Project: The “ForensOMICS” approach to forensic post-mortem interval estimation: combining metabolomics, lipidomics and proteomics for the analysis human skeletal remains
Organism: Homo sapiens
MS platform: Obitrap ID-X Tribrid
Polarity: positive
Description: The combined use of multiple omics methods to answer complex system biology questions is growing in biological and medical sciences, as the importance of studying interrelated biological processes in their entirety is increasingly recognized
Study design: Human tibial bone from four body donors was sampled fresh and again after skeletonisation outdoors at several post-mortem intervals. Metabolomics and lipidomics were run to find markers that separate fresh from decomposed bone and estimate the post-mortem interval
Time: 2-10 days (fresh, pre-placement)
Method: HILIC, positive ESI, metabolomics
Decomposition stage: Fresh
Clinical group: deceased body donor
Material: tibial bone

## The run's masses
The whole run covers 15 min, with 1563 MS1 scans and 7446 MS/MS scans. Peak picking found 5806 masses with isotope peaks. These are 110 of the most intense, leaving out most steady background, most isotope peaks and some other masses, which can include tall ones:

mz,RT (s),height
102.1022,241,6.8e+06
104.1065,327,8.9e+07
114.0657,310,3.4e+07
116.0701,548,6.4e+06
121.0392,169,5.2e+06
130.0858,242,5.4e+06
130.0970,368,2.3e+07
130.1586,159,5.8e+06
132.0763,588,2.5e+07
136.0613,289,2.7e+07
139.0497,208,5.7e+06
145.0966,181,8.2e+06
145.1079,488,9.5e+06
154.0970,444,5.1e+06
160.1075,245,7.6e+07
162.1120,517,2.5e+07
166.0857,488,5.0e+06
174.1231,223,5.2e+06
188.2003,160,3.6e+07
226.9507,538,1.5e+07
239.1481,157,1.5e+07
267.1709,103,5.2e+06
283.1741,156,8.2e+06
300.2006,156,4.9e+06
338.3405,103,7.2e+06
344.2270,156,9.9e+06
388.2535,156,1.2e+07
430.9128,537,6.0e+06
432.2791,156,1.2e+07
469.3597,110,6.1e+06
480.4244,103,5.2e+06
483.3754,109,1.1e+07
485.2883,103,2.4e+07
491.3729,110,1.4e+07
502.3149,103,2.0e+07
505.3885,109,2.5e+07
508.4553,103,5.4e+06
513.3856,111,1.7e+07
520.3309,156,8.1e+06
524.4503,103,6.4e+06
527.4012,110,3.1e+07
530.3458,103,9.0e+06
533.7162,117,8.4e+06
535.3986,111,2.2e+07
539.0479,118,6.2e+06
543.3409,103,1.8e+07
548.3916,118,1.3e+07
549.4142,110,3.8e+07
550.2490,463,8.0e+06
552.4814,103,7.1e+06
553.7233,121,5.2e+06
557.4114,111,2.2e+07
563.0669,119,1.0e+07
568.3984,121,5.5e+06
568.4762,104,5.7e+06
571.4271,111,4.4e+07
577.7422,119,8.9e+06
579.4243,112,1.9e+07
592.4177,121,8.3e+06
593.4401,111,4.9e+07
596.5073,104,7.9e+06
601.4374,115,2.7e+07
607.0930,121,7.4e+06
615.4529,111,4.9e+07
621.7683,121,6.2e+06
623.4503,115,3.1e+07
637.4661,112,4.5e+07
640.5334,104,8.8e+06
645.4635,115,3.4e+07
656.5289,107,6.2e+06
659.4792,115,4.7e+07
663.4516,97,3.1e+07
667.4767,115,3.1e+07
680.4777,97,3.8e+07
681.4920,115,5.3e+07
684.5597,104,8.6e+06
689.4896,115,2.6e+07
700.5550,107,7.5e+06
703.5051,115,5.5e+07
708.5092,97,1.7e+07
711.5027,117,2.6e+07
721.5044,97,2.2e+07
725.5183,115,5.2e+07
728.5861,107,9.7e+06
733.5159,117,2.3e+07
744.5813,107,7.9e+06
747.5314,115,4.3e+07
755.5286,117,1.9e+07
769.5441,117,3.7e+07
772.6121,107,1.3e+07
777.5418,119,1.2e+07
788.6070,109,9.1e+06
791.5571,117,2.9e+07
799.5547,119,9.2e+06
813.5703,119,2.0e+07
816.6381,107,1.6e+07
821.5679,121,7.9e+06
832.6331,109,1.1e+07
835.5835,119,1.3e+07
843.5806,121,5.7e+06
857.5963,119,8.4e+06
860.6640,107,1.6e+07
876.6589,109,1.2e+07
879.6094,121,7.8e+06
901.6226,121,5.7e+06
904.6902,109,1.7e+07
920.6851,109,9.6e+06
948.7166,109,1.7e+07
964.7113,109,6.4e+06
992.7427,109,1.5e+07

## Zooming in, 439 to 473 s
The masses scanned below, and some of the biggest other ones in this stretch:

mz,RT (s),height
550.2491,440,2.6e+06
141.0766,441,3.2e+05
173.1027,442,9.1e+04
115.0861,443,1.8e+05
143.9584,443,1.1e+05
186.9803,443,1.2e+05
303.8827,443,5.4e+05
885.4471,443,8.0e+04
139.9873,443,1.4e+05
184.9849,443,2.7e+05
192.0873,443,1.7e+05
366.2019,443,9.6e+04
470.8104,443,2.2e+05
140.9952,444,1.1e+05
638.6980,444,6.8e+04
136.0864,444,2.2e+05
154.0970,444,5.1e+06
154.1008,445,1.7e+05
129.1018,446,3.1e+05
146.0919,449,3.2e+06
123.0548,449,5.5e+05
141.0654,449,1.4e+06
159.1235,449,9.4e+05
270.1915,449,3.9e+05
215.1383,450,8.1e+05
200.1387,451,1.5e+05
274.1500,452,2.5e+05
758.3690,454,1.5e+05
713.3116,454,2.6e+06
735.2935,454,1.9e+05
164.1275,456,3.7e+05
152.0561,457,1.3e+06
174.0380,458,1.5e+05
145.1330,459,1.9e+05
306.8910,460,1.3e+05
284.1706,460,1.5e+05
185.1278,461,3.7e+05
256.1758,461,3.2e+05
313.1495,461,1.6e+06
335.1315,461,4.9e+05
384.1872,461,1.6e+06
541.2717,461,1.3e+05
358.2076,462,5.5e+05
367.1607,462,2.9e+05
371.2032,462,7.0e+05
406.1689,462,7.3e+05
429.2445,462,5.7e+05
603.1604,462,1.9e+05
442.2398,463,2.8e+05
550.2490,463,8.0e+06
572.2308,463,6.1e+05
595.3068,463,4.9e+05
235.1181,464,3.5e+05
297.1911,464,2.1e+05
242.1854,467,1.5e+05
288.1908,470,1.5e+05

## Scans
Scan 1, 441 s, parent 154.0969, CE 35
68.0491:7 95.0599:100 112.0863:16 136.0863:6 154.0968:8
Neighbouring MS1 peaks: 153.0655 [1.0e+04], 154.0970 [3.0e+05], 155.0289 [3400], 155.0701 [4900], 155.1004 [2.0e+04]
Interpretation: Putatively N-Acetylhistamine (C7H11N3O, [M+H]+): CC(O)=NCCc1cnc[nH]1.
Assigned peaks: m/z 154.0968 C7H12N3O+ precursor; m/z 136.0863 C7H10N3+ (H2O lost); m/z 112.0863 C5H10N3+ (C2H2O lost); m/z 95.0599 C5H7N2+ from *CCc1cnc[nH]1; m/z 68.0491 C4H6N+ (C3H6N2O lost)

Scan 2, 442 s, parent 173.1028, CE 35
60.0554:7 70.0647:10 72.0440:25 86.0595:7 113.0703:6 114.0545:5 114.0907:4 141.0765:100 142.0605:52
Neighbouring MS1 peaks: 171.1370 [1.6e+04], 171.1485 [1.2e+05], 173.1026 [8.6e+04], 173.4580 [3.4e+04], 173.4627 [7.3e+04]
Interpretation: Composition C6H13N4O2+; not identified further. Confidence 0.99.
Assigned peaks: m/z 142.0605 C5H8N3O2+ (CH5N lost); m/z 141.0765 C5H9N4O+ (CH4O lost); m/z 114.0545 C5H8NO2+ (CH5N3 lost); m/z 113.0703 C5H9N2O+ (CH4N2O lost); m/z 86.0595 C4H8NO+ (C2H5N3O lost); m/z 72.0440 C3H6NO+; m/z 70.0647 C4H8N+

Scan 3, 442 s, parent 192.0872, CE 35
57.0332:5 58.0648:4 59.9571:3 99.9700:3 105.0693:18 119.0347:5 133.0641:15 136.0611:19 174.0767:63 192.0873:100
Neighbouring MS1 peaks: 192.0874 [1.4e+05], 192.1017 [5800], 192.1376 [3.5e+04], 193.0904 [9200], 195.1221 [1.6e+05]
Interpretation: C8H10N5O+; most likely C8H9N5O as [M+H]+. No structure assigned. Confidence 0.71. Likely class: Imidazopyrimidines.
Ranked candidates for C8H9N5O [M+H]+: 3-(6-aminopurin-9-yl)prop-2-en-1-ol, Nc1ncnc2c1ncn2C=CCO 0.08; 7,8,9,10-tetrahydropyrimido[2,1-f]purin-9-ol, OC1CCn2cnc3ncnc-3c2N1 0.08; something else 0.84
Assigned peaks: m/z 192.0873 C8H10N5O+ precursor; m/z 174.0767 C8H8N5+ (H2O lost); m/z 136.0611 C5H6N5+ (C3H4O lost); m/z 119.0347 C5H3N4+ (C3H7NO lost); m/z 57.0332 C3H5O+

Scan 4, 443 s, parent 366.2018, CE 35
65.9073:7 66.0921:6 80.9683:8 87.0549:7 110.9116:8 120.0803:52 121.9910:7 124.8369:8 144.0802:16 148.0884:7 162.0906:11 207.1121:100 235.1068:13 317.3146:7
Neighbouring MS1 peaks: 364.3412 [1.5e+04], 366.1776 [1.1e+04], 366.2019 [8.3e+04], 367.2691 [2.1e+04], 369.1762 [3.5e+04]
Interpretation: C18H28N3O5+; most likely C18H27N3O5 as [M+H]+. No structure assigned. Confidence 0.93.
Ranked candidates for C18H27N3O5 [M+H]+: Ser-Phe-Ile, CCC(C)C(NC(=O)C(Cc1ccccc1)NC(=O)C(N)CO)C(=O)O 0.10; Ser-Phe-Leu, CC(C)CC(NC(=O)C(Cc1ccccc1)NC(=O)C(N)CO)C(=O)O 0.09; something else 0.81
Assigned peaks: m/z 235.1068 C12H15N2O3+; m/z 207.1121 C11H15N2O2+; m/z 162.0906 C10H12NO+; m/z 144.0802 C10H10N+; m/z 120.0803 C8H10N+; m/z 87.0549 C3H7N2O+

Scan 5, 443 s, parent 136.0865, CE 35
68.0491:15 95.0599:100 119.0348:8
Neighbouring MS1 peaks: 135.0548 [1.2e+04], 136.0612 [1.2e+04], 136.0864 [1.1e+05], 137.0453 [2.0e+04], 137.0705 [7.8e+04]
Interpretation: Comes out with scan 1, and together they fit one molecule, C7H11N3O, as [M+H]+ there and [M+H-H2O]+ here. The ion is then C7H10N3+.
Assigned peaks: m/z 95.0599 C5H7N2+ (C2H3N lost); m/z 68.0491 C4H6N+ (C3H4N2 lost)

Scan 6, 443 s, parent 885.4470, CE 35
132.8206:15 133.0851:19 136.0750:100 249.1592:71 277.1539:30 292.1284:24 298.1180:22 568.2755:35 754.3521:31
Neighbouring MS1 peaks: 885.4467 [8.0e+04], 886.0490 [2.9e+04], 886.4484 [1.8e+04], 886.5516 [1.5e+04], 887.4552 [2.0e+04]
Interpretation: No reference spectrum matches. Formula: undetermined.

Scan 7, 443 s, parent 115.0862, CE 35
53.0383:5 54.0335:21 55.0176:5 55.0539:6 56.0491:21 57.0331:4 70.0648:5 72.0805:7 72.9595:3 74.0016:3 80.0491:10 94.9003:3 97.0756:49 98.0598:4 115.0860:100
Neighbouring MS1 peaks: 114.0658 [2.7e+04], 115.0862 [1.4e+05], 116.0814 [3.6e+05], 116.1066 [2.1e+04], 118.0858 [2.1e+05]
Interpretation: Composition C5H11N2O+; not identified further. Confidence 1.00.
Assigned peaks: m/z 115.0860 C5H11N2O+ precursor; m/z 98.0598 C5H8NO+ (NH3 lost); m/z 97.0756 C5H9N2+ (H2O lost); m/z 80.0491 C5H6N+ (H2O + NH3 lost); m/z 72.0805 C4H10N+ (HNCO lost); m/z 70.0648 C4H8N+ (CH3NO lost); m/z 57.0331 C3H5O+ (C2H6N2 lost); m/z 56.0491 C3H6N+ (C2H5NO lost); m/z 55.0539 C4H7+ (CH4N2O lost); m/z 55.0176 C3H3O+ (C2H8N2 lost); m/z 54.0335 C3H4N+ (C2H7NO lost); m/z 53.0383 C4H5+ (CH6N2O lost)

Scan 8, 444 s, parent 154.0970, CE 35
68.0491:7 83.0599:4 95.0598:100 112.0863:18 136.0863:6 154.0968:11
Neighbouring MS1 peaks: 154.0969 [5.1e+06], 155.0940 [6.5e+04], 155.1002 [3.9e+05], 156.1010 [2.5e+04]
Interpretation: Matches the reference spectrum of N-Acetylhistamine. Formula C7H11N3O, ion [M+H]+, structure CC(O)=NCCc1cnc[nH]1. Compound class: Organic acids and derivatives / Carboxylic acids and derivatives.
Assigned peaks: m/z 154.0968 C7H12N3O+ precursor; m/z 136.0863 C7H10N3+ (H2O lost); m/z 112.0863 C5H10N3+ (C2H2O lost); m/z 95.0598 C5H7N2+ from *CCc1cnc[nH]1; m/z 83.0599 C4H7N2+ from *Cc1cnc[nH]1; m/z 68.0491 C4H6N+ (C3H6N2O lost)

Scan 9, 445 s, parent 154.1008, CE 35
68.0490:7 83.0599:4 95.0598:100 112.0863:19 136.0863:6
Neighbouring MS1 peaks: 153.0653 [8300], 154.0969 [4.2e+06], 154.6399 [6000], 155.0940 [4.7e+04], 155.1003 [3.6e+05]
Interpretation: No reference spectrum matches. Formula: undetermined. The spectrum may be mixed.

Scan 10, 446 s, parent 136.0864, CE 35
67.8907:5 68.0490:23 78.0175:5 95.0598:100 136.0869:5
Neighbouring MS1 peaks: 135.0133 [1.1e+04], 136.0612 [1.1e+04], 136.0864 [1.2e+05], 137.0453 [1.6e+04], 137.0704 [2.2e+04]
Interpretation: Appears at about the same time as scan 1, and the two masses fit one molecule, C7H11N3O, as [M+H]+ there and [M+H-H2O]+ here. The ion is then C7H10N3+.
Assigned peaks: m/z 136.0869 C7H10N3+ precursor; m/z 95.0598 C5H7N2+ (C2H3N lost); m/z 68.0490 C4H6N+ (C3H4N2 lost)

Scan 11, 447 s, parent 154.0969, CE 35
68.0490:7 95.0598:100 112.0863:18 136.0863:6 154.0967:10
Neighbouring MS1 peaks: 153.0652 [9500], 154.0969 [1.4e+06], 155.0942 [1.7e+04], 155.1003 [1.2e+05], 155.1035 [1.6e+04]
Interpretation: N-Acetylhistamine, C7H11N3O, [M+H]+, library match (level 2). SMILES CC(O)=NCCc1cnc[nH]1.
Assigned peaks: m/z 154.0967 C7H12N3O+ precursor; m/z 136.0863 C7H10N3+ (H2O lost); m/z 112.0863 C5H10N3+ (C2H2O lost); m/z 95.0598 C5H7N2+ from *CCc1cnc[nH]1; m/z 68.0490 C4H6N+ (C3H6N2O lost)

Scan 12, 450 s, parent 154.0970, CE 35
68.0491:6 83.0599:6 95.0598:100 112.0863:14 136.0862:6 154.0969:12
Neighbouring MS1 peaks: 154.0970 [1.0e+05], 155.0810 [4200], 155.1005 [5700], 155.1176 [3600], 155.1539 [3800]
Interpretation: Level 2: N-Acetylhistamine | C7H11N3O | [M+H]+ | CC(O)=NCCc1cnc[nH]1.
Assigned peaks: m/z 154.0969 C7H12N3O+ precursor; m/z 136.0862 C7H10N3+ (H2O lost); m/z 112.0863 C5H10N3+ (C2H2O lost); m/z 95.0598 C5H7N2+ from *CCc1cnc[nH]1; m/z 83.0599 C4H7N2+ from *Cc1cnc[nH]1; m/z 68.0491 C4H6N+ (C3H6N2O lost)

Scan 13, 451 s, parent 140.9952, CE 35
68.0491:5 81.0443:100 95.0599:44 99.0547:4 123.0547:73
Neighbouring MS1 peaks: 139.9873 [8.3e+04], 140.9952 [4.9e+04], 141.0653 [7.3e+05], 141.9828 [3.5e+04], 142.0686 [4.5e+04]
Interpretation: Likely inorganic or metal-containing ion. A better scan would help confirm this. Confidence 0.78. The spectrum may be mixed.

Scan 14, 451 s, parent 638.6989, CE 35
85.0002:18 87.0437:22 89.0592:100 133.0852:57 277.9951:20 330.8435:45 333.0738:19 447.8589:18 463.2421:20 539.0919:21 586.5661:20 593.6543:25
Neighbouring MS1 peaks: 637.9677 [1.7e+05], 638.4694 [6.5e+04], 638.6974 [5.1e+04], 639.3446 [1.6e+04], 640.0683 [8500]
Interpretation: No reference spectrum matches. Formula: undetermined. The spectrum may be mixed.

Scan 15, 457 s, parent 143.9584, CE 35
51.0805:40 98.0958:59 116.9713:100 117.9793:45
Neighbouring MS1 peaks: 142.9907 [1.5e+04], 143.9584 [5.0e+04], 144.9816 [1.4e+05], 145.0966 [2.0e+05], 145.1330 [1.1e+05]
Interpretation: Likely inorganic or metal-containing ion. A better scan would help confirm this. Confidence 0.78.

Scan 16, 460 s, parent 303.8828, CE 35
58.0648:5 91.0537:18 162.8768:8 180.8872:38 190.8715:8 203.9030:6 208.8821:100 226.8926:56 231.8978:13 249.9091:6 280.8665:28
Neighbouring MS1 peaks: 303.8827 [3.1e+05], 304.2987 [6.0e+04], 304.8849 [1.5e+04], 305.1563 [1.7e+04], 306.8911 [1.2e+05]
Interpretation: Likely inorganic or metal-containing ion. Confidence 0.80.

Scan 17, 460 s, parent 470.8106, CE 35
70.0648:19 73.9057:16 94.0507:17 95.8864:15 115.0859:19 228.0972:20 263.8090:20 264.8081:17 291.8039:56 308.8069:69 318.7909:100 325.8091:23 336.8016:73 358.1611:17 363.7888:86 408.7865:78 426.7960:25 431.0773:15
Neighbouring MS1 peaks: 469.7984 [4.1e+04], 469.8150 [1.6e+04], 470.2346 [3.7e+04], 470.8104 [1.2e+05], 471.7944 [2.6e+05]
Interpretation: Likely inorganic or metal-containing ion. Confidence 0.80.

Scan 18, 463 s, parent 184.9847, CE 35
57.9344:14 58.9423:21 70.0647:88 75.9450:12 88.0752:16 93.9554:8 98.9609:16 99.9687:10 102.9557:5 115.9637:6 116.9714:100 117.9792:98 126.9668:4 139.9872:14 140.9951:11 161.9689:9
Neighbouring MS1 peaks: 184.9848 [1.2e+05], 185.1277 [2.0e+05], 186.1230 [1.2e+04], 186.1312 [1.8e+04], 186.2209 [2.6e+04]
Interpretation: Likely inorganic or metal-containing ion. Confidence 0.80. The spectrum may be mixed.

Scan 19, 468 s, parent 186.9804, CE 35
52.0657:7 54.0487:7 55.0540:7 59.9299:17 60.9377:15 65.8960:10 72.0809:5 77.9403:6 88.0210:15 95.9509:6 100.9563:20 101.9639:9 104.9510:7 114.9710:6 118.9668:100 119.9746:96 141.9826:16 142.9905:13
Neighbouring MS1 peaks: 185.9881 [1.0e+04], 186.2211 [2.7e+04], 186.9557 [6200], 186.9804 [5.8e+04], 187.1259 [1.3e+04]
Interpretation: Likely inorganic or metal-containing ion. Confidence 0.80.

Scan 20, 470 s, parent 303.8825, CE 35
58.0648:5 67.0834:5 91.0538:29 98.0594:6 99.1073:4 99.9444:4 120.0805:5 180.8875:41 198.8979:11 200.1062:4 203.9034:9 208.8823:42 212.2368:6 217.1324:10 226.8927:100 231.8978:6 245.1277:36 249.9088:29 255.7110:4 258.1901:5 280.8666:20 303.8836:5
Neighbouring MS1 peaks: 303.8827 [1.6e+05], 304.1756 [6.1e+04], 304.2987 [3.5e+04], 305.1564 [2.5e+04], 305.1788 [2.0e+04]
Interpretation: Likely inorganic or metal-containing ion. Confidence 0.80.

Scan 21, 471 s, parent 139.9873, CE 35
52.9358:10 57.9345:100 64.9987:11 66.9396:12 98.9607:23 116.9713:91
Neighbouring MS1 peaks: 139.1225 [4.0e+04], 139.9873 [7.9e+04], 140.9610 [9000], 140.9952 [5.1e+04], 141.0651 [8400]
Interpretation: Likely inorganic or metal-containing ion. Confidence 0.80.

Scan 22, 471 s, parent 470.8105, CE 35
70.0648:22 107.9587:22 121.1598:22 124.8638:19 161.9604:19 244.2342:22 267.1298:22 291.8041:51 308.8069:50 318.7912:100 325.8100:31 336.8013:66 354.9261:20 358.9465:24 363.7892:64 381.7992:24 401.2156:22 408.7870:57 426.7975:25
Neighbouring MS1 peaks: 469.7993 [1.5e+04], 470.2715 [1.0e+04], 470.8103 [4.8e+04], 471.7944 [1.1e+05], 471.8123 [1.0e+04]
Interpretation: Likely inorganic or metal-containing ion. Confidence 0.80.

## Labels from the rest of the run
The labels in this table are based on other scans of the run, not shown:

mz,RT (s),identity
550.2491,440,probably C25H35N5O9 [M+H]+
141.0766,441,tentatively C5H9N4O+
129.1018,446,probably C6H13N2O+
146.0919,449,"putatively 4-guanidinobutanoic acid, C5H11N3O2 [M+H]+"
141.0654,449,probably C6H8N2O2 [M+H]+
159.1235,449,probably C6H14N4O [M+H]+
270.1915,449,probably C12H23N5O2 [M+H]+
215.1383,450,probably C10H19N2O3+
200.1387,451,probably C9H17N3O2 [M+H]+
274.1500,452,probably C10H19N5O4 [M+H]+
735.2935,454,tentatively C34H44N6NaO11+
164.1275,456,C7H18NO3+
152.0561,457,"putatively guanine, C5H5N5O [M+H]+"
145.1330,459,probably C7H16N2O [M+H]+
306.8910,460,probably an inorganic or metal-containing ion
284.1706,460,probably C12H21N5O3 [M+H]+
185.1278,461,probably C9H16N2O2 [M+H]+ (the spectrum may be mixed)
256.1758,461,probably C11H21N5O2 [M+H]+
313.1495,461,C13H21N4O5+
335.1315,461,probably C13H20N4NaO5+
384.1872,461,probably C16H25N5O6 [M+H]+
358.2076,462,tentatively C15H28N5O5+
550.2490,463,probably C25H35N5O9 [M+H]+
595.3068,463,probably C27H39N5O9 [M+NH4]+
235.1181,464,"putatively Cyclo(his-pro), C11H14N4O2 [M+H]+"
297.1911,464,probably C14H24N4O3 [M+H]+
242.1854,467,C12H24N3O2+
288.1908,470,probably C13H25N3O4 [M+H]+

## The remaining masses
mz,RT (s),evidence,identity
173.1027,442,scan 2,C6H13N4O2+
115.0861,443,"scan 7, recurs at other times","C5H11N2O+ (perhaps background, or a peak's tail)"
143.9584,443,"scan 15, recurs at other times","probably an inorganic or metal-containing ion (perhaps background, or a peak's tail)"
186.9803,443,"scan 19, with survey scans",probably an isotope peak of 184.9849
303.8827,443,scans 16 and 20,probably an inorganic or metal-containing ion
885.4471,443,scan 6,unknown
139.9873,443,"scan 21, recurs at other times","probably an inorganic or metal-containing ion (perhaps background, or a peak's tail)"
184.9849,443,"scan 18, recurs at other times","probably an inorganic or metal-containing ion (perhaps background, or a peak's tail)"
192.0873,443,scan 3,probably C8H9N5O [M+H]+
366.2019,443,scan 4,probably C18H27N3O5 [M+H]+
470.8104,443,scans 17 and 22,probably an inorganic or metal-containing ion
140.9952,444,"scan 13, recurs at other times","probably an inorganic or metal-containing ion (perhaps background, or a peak's tail)"
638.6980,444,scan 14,unknown
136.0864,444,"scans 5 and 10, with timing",probably [M+H-H2O]+ of the molecule that gives 154.0970 (putatively N-Acetylhistamine)
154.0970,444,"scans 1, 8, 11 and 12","putatively N-Acetylhistamine, C7H11N3O [M+H]+"
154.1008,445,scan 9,unknown
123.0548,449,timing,probably [M+H-H2O]+ of the molecule that gives 141.0654 (C6H8N2O2)
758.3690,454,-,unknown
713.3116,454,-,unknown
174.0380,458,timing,probably [M+Na]+ of the molecule that gives 152.0561 (putatively guanine)
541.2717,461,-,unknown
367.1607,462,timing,probably [M+H-NH3]+ of the molecule that gives 384.1872 (C16H25N5O6)
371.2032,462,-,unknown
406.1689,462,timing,probably [M+Na]+ of the molecule that gives 384.1872 (C16H25N5O6)
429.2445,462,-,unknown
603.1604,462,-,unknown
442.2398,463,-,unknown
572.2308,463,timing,probably [M+Na]+ of the molecule that gives 550.2490 (C25H35N5O9)

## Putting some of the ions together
- At 444 s, 2 masses probably come from one molecule, putatively N-Acetylhistamine (C7H11N3O): 154.0970 [M+H]+ and 136.0864 [M+H-H2O]+.
- At 449 s, 2 masses probably come from one molecule, C6H8N2O2: 141.0654 [M+H]+ and 123.0548 [M+H-H2O]+.
- At 457 s, 2 masses probably come from one molecule, putatively guanine (C5H5N5O): 152.0561 [M+H]+ and 174.0380 [M+Na]+.
- At 461 s, 3 masses probably come from one molecule, C16H25N5O6: 384.1872 [M+H]+, 406.1689 [M+Na]+ and 367.1607 [M+H-NH3]+.
- At 463 s, 2 masses probably come from one molecule, C25H35N5O9: 550.2490 [M+H]+ and 572.2308 [M+Na]+.